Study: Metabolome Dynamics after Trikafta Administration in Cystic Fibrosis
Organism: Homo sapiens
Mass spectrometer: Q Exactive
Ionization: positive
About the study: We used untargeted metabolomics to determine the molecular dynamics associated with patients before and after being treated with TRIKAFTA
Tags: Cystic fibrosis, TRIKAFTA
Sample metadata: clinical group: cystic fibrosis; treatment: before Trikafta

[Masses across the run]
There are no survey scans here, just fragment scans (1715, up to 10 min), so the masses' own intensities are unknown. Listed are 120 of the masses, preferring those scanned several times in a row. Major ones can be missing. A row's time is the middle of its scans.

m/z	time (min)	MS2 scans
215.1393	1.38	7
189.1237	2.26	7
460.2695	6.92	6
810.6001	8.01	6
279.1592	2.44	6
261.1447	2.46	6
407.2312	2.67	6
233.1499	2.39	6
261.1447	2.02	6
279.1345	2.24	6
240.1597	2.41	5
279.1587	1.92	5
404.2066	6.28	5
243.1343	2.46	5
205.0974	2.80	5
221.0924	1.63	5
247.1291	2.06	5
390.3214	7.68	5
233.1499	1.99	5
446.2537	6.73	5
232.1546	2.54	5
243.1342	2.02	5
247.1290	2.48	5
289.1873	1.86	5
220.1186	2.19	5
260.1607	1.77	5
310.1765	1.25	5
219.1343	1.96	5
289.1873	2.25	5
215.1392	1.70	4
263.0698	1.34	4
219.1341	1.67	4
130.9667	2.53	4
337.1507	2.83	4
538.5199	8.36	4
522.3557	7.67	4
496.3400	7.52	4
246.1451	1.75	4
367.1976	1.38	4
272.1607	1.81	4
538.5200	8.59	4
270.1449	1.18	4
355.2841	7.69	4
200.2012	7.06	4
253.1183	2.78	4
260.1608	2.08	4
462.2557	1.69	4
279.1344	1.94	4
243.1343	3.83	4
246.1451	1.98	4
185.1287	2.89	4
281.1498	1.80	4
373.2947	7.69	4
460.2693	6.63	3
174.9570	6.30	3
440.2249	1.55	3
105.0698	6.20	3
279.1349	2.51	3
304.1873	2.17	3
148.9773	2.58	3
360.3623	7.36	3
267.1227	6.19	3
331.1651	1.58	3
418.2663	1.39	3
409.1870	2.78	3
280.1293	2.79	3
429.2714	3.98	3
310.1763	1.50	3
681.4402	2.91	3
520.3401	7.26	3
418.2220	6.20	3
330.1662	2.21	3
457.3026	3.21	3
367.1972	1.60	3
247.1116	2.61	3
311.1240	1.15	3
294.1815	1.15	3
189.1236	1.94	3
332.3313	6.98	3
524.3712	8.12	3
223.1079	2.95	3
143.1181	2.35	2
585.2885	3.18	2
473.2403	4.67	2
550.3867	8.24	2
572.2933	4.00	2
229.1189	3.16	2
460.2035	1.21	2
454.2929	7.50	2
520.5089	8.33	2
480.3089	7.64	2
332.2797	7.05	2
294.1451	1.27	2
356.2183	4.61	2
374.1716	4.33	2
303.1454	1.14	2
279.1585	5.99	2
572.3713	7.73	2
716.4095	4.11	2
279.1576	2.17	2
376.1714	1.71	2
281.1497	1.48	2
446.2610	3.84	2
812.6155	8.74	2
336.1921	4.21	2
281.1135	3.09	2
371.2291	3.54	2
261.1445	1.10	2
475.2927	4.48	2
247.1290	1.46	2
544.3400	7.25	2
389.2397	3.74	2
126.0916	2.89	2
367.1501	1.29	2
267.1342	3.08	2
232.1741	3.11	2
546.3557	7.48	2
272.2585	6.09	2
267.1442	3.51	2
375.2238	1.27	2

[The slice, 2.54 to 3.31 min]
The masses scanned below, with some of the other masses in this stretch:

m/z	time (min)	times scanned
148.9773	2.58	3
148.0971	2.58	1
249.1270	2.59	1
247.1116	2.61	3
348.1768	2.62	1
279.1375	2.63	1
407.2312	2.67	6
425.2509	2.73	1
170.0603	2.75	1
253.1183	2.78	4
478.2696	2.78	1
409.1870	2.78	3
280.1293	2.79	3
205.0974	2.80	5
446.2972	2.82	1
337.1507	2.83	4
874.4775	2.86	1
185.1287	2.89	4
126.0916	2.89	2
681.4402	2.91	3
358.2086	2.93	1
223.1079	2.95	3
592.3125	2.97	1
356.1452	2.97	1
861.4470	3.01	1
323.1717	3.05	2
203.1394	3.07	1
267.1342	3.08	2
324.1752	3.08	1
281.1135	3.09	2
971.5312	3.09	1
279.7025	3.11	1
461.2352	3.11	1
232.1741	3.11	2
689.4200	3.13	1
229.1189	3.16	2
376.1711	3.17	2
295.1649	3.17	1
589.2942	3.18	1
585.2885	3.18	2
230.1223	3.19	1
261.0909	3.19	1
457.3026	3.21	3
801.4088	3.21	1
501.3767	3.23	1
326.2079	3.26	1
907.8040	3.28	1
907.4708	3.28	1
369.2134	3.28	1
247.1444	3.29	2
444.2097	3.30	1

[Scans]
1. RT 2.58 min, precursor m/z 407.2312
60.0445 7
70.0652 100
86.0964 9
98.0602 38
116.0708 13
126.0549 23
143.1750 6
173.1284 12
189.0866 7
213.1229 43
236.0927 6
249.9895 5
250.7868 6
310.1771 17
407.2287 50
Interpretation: Likely formula C20H30N4O5 ([M+H]+, ion C20H31N4O5+). (p = 0.98).
Fragment ions:
  407.2287: precursor
  310.1771: C15H24N3O4+ loss of C5H7NO
  236.0927: C12H14NO4+
  213.1229: C10H17N2O3+
  189.0866: C7H13N2O4+
  173.1284: C8H17N2O2+
  126.0549: C6H8NO2+
  116.0708: C5H10NO2+
  98.0602: C5H8NO+
  86.0964: C5H12N+
  70.0652: C4H8N+
  60.0445: C2H6NO+
Ranked candidates for C20H30N4O5 [M+H]+:
  O=C(O)C1CCCN1C(=O)C1CCCN1C(=O)C1CCCN1C(=O)C1CCCN1 (in silico) 0.22
  O=C(OC(=O)C1CCCN1C(=O)C1CCCN1)C1CCCN1C(=O)C1CCCN1 0.03
  other 0.75

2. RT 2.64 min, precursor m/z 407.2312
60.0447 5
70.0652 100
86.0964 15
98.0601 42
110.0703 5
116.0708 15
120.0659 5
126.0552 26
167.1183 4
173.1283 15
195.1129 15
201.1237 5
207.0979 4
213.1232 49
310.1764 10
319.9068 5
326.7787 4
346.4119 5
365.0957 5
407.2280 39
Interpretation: Likely formula C20H30N4O5 ([M+H]+, ion C20H31N4O5+). (p = 0.98).
Fragment ions:
  407.2280: precursor
  310.1764: C15H24N3O4+ loss of C5H7NO
  213.1232: C10H17N2O3+
  207.0979: C7H15N2O5+
  201.1237: C9H17N2O3+
  195.1129: C10H15N2O2+
  173.1283: C8H17N2O2+
  126.0552: C6H8NO2+
  120.0659: C4H10NO3+
  116.0708: C5H10NO2+
  98.0601: C5H8NO+
  86.0964: C5H12N+
  70.0652: C4H8N+
  60.0447: C2H6NO+
Ranked candidates for C20H30N4O5 [M+H]+:
  O=C(O)C1CCCN1C(=O)C1CCCN1C(=O)C1CCCN1C(=O)C1CCCN1 (in silico) 0.22
  O=C(OC(=O)C1CCCN1C(=O)C1CCCN1)C1CCCN1C(=O)C1CCCN1 0.03
  other 0.75

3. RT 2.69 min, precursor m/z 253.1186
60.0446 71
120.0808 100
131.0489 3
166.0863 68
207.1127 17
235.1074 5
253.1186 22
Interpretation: Formula C12H16N2O4, ion [M+H]+. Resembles Ser-phe (NC(CO)C(=O)NC(Cc1ccccc1)C(=O)O) but not peak for peak; possibly an isomer. (Organic acids and derivatives > Carboxylic acids and derivatives).
Fragment ions:
  253.1186: precursor
  235.1074: C12H15N2O3+ loss of H2O
  207.1127: C11H15N2O2+ loss of CH2O2
  166.0863: C9H12NO2+ loss of C3H5NO2
  131.0489: C9H7O+
  120.0808: C8H10N+
  60.0446: C2H6NO+

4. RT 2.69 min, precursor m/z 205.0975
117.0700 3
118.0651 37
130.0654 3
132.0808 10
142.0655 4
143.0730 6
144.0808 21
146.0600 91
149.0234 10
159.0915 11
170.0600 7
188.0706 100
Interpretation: [M+H]+, C11H12N2O2, OC(=O)C(N)Cc1c[nH]c2ccccc12, Tryptophan [level 2]. (Indoles and derivatives).
Fragment ions:
  188.0706: C11H10NO2+ loss of NH3
  170.0600: C11H8NO+ loss of H2O + NH3
  159.0915: C10H11N2+ tryptophan immonium
  146.0600: C9H8NO+ loss of C2H5NO
  144.0808: C10H10N+ loss of CH3NO2
  142.0655: C10H8N+ loss of CH5NO2
  132.0808: C9H10N+ (piece *Cc1c[nH]c2ccccc12)
  130.0654: C9H8N+ indolylmethyl (quinolinium)
  118.0651: C8H8N+ (piece *c1c[nH]c2ccccc12)
  117.0700: C9H9+ loss of C2H4N2O2

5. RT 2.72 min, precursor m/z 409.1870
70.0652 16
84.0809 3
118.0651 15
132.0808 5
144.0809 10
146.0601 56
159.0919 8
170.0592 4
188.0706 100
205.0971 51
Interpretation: Comes out with scan 4, and together they fit one molecule, C11H12N2O2, as [M+H]+ there and [2M+H]+ here. So this ion is probably C22H25N4O4+.
Fragment ions:
  205.0971: C11H13N2O2+
  188.0706: C11H10NO2+
  159.0919: C10H11N2+
  146.0601: C9H8NO+
  144.0809: C10H10N+
  132.0808: C9H10N+
  118.0651: C8H8N+
  70.0652: C4H8N+

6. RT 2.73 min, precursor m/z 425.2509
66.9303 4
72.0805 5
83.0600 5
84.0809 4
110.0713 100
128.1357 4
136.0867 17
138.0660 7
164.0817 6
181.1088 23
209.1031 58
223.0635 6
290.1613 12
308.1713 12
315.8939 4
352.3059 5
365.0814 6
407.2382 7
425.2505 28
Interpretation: Likely formula C19H32N6O5 ([M+H]+, ion C19H33N6O5+). (p = 0.97). Likely class: Polypeptides.
Fragment ions:
  425.2505: precursor
  308.1713: C14H22N5O3+
  290.1613: C14H20N5O2+
  209.1031: C9H13N4O2+
  181.1088: C8H13N4O+
  164.0817: C8H10N3O+
  138.0660: C6H8N3O+
  136.0867: C7H10N3+
  110.0713: C5H8N3+
  84.0809: C5H10N+
  83.0600: C4H7N2+
  72.0805: C4H10N+
Ranked candidates for C19H32N6O5 [M+H]+:
  CC(NC(=O)C(N)Cc1cnc[nH]1)C(=O)NC(C(=O)NC(C(=O)O)C(C)C)C(C)C (in silico) 0.21
  other 0.79

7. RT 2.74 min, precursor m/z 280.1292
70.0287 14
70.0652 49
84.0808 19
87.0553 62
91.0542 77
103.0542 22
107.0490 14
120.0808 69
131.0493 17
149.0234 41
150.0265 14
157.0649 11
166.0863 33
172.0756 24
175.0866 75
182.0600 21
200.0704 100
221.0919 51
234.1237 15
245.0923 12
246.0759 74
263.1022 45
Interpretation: Level 2: asparaginyl-phenylalanine | C13H17N3O4 | [M+H]+ | NC(=O)CC(N)C(=O)NC(Cc1ccccc1)C(=O)O. Class: Carboxylic acids and derivatives.
Fragment ions:
  263.1022: C13H15N2O4+ loss of NH3
  245.0923: C13H13N2O3+ loss of H2O + NH3
  234.1237: C12H16N3O2+ loss of CH2O2
  221.0919: C11H13N2O3+ (piece *C(N)C(=O)NC(Cc1ccccc1)C(=O)O)
  200.0704: C12H10NO2+
  182.0600: C12H8NO+
  175.0866: C10H11N2O+
  172.0756: C11H10NO+
  166.0863: C9H12NO2+ (piece *NC(Cc1ccccc1)C(=O)O)
  157.0649: C11H9O+
  149.0234: C8H5O3+
  131.0493: C9H7O+
  120.0808: C8H10N+ phenylalanine immonium
  107.0490: C7H7O+
  103.0542: C8H7+
  91.0542: C7H7+ benzyl/tropylium
  87.0553: C3H7N2O+
  84.0808: C5H10N+
  70.0652: C4H8N+
  70.0287: C3H4NO+

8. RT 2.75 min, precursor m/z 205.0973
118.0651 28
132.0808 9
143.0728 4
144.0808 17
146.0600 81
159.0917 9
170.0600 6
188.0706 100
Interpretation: Level 2: Tryptophan | C11H12N2O2 | [M+H]+ | NC(Cc1c[nH]c2ccccc12)C(=O)O Could also be O=C(O)CNCc1c[nH]c2ccccc12. Compound class: Indoles and derivatives.
Fragment ions:
  188.0706: C11H10NO2+ loss of NH3
  170.0600: C11H8NO+ loss of H2O + NH3
  159.0917: C10H11N2+ loss of CH2O2
  146.0600: C9H8NO+ loss of C2H5NO
  144.0808: C10H10N+ loss of CH3NO2
  132.0808: C9H10N+ loss of C2H3NO2
  118.0651: C8H8N+ loss of C3H5NO2

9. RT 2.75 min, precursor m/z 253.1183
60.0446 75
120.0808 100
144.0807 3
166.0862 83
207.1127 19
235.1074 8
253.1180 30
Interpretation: [M+H]+ of C12H16N2O4. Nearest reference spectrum Ser-phe, NC(CO)C(=O)NC(Cc1ccccc1)C(=O)O; the fit is partial, so an isomer is as likely. Compound class: Carboxylic acids and derivatives.
Fragment ions:
  253.1180: precursor
  235.1074: C12H15N2O3+ loss of H2O
  207.1127: C11H15N2O2+ loss of CH2O2
  166.0862: C9H12NO2+ loss of C3H5NO2
  144.0807: C10H10N+
  120.0808: C8H10N+
  60.0446: C2H6NO+

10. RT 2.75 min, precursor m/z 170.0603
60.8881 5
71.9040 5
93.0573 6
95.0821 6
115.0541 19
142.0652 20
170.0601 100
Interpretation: The ion is C11H8NO+. (p = 1.00).
Fragment ions:
  170.0601: precursor
  142.0652: C10H8N+ loss of CO
  115.0541: C9H7+ loss of C2HNO
Ranked candidates for C11H9NO2 [M+H-H2O]+:
  Indoleacrylic acid, O=C(O)C=Cc1c[nH]c2ccccc12 0.26
  3-amino-2-naphthoic acid, Nc1cc2ccccc2cc1C(=O)O 0.05
  other 0.69

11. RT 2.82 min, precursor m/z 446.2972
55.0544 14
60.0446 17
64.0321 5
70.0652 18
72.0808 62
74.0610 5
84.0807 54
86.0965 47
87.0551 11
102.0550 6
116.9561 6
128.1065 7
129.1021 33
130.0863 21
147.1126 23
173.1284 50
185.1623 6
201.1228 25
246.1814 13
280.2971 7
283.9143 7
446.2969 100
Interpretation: Likely formula C20H39N5O6 ([M+H]+, ion C20H40N5O6+). (p = 0.99). Likely class: Polypeptides.
Fragment ions:
  446.2969: precursor
  246.1814: C11H24N3O3+
  201.1228: C9H17N2O3+
  173.1284: C8H17N2O2+
  147.1126: C6H15N2O2+
  130.0863: C6H12NO2+
  129.1021: C6H13N2O+
  128.1065: C7H14NO+
  102.0550: C4H8NO2+
  87.0551: C3H7N2O+
  86.0965: C5H12N+
  84.0807: C5H10N+
  74.0610: C3H8NO+
  72.0808: C4H10N+
  70.0652: C4H8N+
  60.0446: C2H6NO+
  55.0544: C4H7+
Ranked candidates for C20H39N5O6 [M+H]+:
  CC(C)CC(NC(=O)C(N)CO)C(=O)NC(C(=O)NC(CCCCN)C(=O)O)C(C)C (in silico) 0.14
  CCC(C)C(NC(=O)C(N)CO)C(=O)NC(C(=O)NC(CCCCN)C(=O)O)C(C)C (in silico) 0.06
  other 0.80

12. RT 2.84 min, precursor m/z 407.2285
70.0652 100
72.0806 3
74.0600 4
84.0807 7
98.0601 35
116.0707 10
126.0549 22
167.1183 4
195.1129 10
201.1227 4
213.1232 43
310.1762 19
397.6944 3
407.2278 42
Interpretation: Likely formula C20H30N4O5 ([M+H]+, ion C20H31N4O5+). (p = 0.94).
Fragment ions:
  407.2278: precursor
  310.1762: C15H24N3O4+ loss of C5H7NO
  213.1232: C10H17N2O3+
  201.1227: C9H17N2O3+
  195.1129: C10H15N2O2+
  126.0549: C6H8NO2+
  116.0707: C5H10NO2+
  98.0601: C5H8NO+
  84.0807: C5H10N+
  74.0600: C3H8NO+
  70.0652: C4H8N+
Ranked candidates for C20H30N4O5 [M+H]+:
  O=C(O)C1CCCN1C(=O)C1CCCN1C(=O)C1CCCN1C(=O)C1CCCN1 (in silico) 0.22
  O=C(OC(=O)C1CCCN1C(=O)C1CCCN1)C1CCCN1C(=O)C1CCCN1 0.04
  other 0.74

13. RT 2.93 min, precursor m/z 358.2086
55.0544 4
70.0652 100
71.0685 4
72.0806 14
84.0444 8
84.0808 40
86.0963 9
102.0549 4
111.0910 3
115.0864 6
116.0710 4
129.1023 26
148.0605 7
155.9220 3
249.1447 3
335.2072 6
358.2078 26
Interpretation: Tentative composition C15H28N5O5+. Another ion of the same compound would help confirm this. (p = 0.75).
Fragment ions:
  358.2078: precursor
  148.0605: C5H10NO4+
  129.1023: C6H13N2O+
  116.0710: C5H10NO2+
  115.0864: C5H11N2O+
  86.0963: C5H12N+
  84.0808: C5H10N+
  84.0444: C4H6NO+
  72.0806: C4H10N+
  70.0652: C4H8N+

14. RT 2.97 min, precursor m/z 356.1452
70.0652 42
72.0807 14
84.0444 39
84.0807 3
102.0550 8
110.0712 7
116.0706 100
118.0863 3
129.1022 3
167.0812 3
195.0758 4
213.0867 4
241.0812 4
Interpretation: Likely formula C15H21N3O7 ([M+H]+, ion C15H22N3O7+). (p = 0.71).
Fragment ions:
  241.0812: C10H13N2O5+
  116.0706: C5H10NO2+
  110.0712: C5H8N3+
  102.0550: C4H8NO2+
  84.0444: C4H6NO+
  72.0807: C4H10N+
  70.0652: C4H8N+
Ranked candidates:
  Glu-Glu-Pro, NC(CCC(=O)O)C(=O)NC(CCC(=O)O)C(=O)N1CCCC1C(=O)O as [M+H-H2O]+ 0.18
  O=C(O)CCC(NC(=O)C1CCC(=O)N1)C(=O)N1CCCC1C(=O)O as [M+H]+ (in silico) 0.13
  other 0.69

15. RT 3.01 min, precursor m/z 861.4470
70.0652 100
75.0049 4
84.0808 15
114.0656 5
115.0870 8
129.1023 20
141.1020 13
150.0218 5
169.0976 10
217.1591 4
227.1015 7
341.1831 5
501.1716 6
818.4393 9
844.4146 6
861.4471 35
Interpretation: Likely formula C39H60N10O12 ([M+H]+, ion C39H61N10O12+). (p = 0.94).
Fragment ions:
  861.4471: precursor
  818.4393: C38H60N9O11+ loss of HNCO
  217.1591: C15H21O+
  169.0976: C8H13N2O2+
  141.1020: C7H13N2O+
  129.1023: C6H13N2O+
  115.0870: C5H11N2O+
  114.0656: C4H8N3O+
  84.0808: C5H10N+
  70.0652: C4H8N+

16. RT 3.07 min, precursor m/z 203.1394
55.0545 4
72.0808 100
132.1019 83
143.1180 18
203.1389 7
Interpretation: The ion is C9H19N2O3+. (p = 1.00). Likely class: Carboxylic acids and derivatives.
Fragment ions:
  203.1389: precursor
  143.1180: C7H15N2O+ loss of C2H4O2
  132.1019: C6H14NO2+ loss of C3H5NO
  72.0808: C4H10N+

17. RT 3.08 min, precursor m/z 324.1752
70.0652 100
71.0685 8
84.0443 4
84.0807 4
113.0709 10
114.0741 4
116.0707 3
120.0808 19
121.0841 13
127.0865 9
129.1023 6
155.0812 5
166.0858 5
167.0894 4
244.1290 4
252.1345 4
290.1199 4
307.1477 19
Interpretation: Likely formula C15H22N4O4 ([M+H]+, ion C15H23N4O4+). (p = 0.91) Likely class: Carboxylic acids and derivatives. The selected precursor is its M+1 isotope peak.

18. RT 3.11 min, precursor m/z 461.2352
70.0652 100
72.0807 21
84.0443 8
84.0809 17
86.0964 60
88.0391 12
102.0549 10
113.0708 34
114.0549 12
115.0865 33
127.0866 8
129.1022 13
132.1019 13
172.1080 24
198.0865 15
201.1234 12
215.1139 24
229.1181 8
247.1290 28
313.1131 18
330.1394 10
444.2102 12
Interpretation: Likely formula C18H32N6O8 ([M+H]+, ion C18H33N6O8+). (p = 0.99). Likely class: Carboxylic acids and derivatives.
Fragment ions:
  444.2102: C18H30N5O8+ loss of NH3
  313.1131: C12H17N4O6+
  247.1290: C10H19N2O5+
  229.1181: C10H17N2O4+
  215.1139: C8H15N4O3+
  201.1234: C9H17N2O3+
  198.0865: C8H12N3O3+
  172.1080: C7H14N3O2+
  132.1019: C6H14NO2+
  129.1022: C6H13N2O+
  127.0866: C6H11N2O+
  115.0865: C5H11N2O+
  114.0549: C5H8NO2+
  113.0708: C5H9N2O+
  102.0549: C4H8NO2+
  88.0391: C3H6NO2+
  86.0964: C5H12N+
  84.0809: C5H10N+
  84.0443: C4H6NO+
  72.0807: C4H10N+
  70.0652: C4H8N+

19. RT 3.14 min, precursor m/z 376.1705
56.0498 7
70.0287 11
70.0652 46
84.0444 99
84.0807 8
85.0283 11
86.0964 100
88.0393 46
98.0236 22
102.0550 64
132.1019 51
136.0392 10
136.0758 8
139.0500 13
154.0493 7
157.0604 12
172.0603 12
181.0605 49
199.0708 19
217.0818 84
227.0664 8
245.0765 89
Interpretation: Likely formula C15H25N3O8 ([M+H]+, ion C15H26N3O8+). (p = 0.98). Likely class: Polypeptides.
Fragment ions:
  245.0765: C9H13N2O6+
  227.0664: C9H11N2O5+
  217.0818: C8H13N2O5+
  199.0708: C8H11N2O4+
  181.0605: C8H9N2O3+
  172.0603: C7H10NO4+
  157.0604: C6H9N2O3+
  154.0493: C7H8NO3+
  139.0500: C6H7N2O2+
  136.0758: C8H10NO+
  136.0392: C7H6NO2+
  132.1019: C6H14NO2+
  102.0550: C4H8NO2+
  98.0236: C4H4NO2+
  88.0393: C3H6NO2+
  86.0964: C5H12N+
  85.0283: C4H5O2+
  84.0807: C5H10N+
  84.0444: C4H6NO+
  70.0652: C4H8N+
  70.0287: C3H4NO+
  56.0498: C3H6N+
Ranked candidates for C15H25N3O8 [M+H]+:
  Asp-Glu-Leu, CC(C)CC(NC(=O)C(CCC(=O)O)NC(=O)C(N)CC(=O)O)C(=O)O 0.10
  Asp-Glu-Ile, CCC(C)C(NC(=O)C(CCC(=O)O)NC(=O)C(N)CC(=O)O)C(=O)O 0.07
  Glu-Asp-Ile, CCC(C)C(NC(=O)C(CC(=O)O)NC(=O)C(N)CCC(=O)O)C(=O)O 0.04
  other 0.79

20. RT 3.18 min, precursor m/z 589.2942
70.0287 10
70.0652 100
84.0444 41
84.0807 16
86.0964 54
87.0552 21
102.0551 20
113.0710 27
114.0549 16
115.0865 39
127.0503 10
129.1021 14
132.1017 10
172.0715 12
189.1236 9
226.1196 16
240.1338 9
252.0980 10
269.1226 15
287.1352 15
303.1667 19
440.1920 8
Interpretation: Likely formula C23H40N8O10 ([M+H]+, ion C23H41N8O10+). (p = 0.99).
Fragment ions:
  287.1352: C11H19N4O5+
  269.1226: C10H21O8+
  252.0980: C11H14N3O4+
  240.1338: C11H18N3O3+
  226.1196: C10H16N3O3+
  189.1236: C8H17N2O3+
  172.0715: C6H10N3O3+
  132.1017: C6H14NO2+
  129.1021: C6H13N2O+
  127.0503: C5H7N2O2+
  115.0865: C5H11N2O+
  114.0549: C5H8NO2+
  113.0710: C5H9N2O+
  102.0551: C4H8NO2+
  87.0552: C3H7N2O+
  86.0964: C5H12N+
  84.0807: C5H10N+
  84.0444: C4H6NO+
  70.0652: C4H8N+
  70.0287: C3H4NO+

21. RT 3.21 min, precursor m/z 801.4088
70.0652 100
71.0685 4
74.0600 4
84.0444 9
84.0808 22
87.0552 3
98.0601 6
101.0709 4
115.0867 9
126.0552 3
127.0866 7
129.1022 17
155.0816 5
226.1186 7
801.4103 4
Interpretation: Fragments with one fitting formula: 129.1022 C6H13N2O+, 127.0866 C6H11N2O+, 115.0867 C5H11N2O+, 98.0601 C5H8NO+, 84.0808 C5H10N+, 84.0444 C4H6NO+, 70.0652 C4H8N+. Commonly read as 84.0808 (lysine or pipecolate immonium), 70.0652 (proline immonium), though other structures fit.

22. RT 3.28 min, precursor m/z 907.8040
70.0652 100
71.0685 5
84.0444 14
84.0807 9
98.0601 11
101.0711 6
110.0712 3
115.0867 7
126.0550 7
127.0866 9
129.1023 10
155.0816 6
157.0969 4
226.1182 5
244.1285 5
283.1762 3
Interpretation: Fragments with one fitting formula: 155.0816 C7H11N2O2+, 129.1023 C6H13N2O+, 127.0866 C6H11N2O+, 126.0550 C6H8NO2+, 115.0867 C5H11N2O+, 101.0711 C4H9N2O+, 98.0601 C5H8NO+, 84.0807 C5H10N+, 84.0444 C4H6NO+, 70.0652 C4H8N+. Commonly read as 70.0652 (proline immonium), though other structures fit.

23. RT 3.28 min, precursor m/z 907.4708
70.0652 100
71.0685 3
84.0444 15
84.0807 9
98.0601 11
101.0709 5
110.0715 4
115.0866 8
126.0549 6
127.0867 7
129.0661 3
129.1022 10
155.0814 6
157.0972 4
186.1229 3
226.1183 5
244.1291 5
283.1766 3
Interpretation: Fragments with one fitting formula: 155.0814 C7H11N2O2+, 129.1022 C6H13N2O+, 127.0867 C6H11N2O+, 126.0549 C6H8NO2+, 115.0866 C5H11N2O+, 101.0709 C4H9N2O+, 98.0601 C5H8NO+, 84.0807 C5H10N+, 84.0444 C4H6NO+, 70.0652 C4H8N+. Commonly read as 70.0652 (proline immonium), though other structures fit.

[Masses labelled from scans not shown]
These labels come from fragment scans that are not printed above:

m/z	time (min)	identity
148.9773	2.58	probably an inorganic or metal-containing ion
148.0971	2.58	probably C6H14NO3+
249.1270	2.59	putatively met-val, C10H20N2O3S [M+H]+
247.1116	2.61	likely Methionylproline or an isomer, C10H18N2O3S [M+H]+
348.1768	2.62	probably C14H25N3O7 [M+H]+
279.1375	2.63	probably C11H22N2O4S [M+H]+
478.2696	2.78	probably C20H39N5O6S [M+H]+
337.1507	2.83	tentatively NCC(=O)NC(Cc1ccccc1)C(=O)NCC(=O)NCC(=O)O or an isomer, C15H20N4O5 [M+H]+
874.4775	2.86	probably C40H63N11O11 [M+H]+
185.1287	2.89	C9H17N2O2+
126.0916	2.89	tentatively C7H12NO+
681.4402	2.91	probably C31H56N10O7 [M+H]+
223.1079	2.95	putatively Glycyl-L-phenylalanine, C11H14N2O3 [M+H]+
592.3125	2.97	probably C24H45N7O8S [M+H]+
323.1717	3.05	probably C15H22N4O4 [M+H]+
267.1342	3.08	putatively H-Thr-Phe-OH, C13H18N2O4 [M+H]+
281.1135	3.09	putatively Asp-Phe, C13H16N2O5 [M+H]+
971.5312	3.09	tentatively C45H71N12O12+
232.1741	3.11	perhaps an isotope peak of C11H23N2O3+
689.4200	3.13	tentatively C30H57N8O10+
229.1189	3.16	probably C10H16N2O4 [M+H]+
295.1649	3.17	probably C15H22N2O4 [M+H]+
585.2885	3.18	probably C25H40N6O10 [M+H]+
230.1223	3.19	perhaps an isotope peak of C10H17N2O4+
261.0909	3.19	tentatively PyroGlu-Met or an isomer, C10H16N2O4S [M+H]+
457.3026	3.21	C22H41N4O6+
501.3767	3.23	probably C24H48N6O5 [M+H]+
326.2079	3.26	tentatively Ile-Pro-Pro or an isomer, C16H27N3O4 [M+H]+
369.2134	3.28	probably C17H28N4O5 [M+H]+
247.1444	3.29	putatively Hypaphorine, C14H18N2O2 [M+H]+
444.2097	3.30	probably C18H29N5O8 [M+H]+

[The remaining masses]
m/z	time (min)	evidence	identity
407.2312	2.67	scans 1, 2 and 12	probably C20H30N4O5 [M+H]+
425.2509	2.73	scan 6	probably C19H32N6O5 [M+H]+
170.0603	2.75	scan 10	C11H8NO+
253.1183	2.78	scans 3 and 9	tentatively Ser-phe or an isomer, C12H16N2O4 [M+H]+
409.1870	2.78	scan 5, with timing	probably [2M+H]+ of the molecule that gives 205.0974 (putatively Tryptophan)
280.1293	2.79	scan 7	putatively asparaginyl-phenylalanine, C13H17N3O4 [M+H]+
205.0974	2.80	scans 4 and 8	putatively Tryptophan, C11H12N2O2 [M+H]+
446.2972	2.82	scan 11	probably C20H39N5O6 [M+H]+
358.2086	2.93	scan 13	tentatively C15H28N5O5+
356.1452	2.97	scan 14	probably C15H21N3O7 [M+H]+
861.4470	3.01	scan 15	probably C39H60N10O12 [M+H]+
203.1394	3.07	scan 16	C9H19N2O3+
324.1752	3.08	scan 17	perhaps an isotope peak of C15H23N4O4+
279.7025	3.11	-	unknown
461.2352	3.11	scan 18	probably C18H32N6O8 [M+H]+
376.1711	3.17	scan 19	probably C15H25N3O8 [M+H]+
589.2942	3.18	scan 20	probably C23H40N8O10 [M+H]+
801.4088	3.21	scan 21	unknown
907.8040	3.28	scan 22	unknown
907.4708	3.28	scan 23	unknown

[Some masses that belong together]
- At 2.80 min, 2 masses probably come from one molecule, putatively Tryptophan (C11H12N2O2): 205.0974 [M+H]+ and 409.1870 [2M+H]+.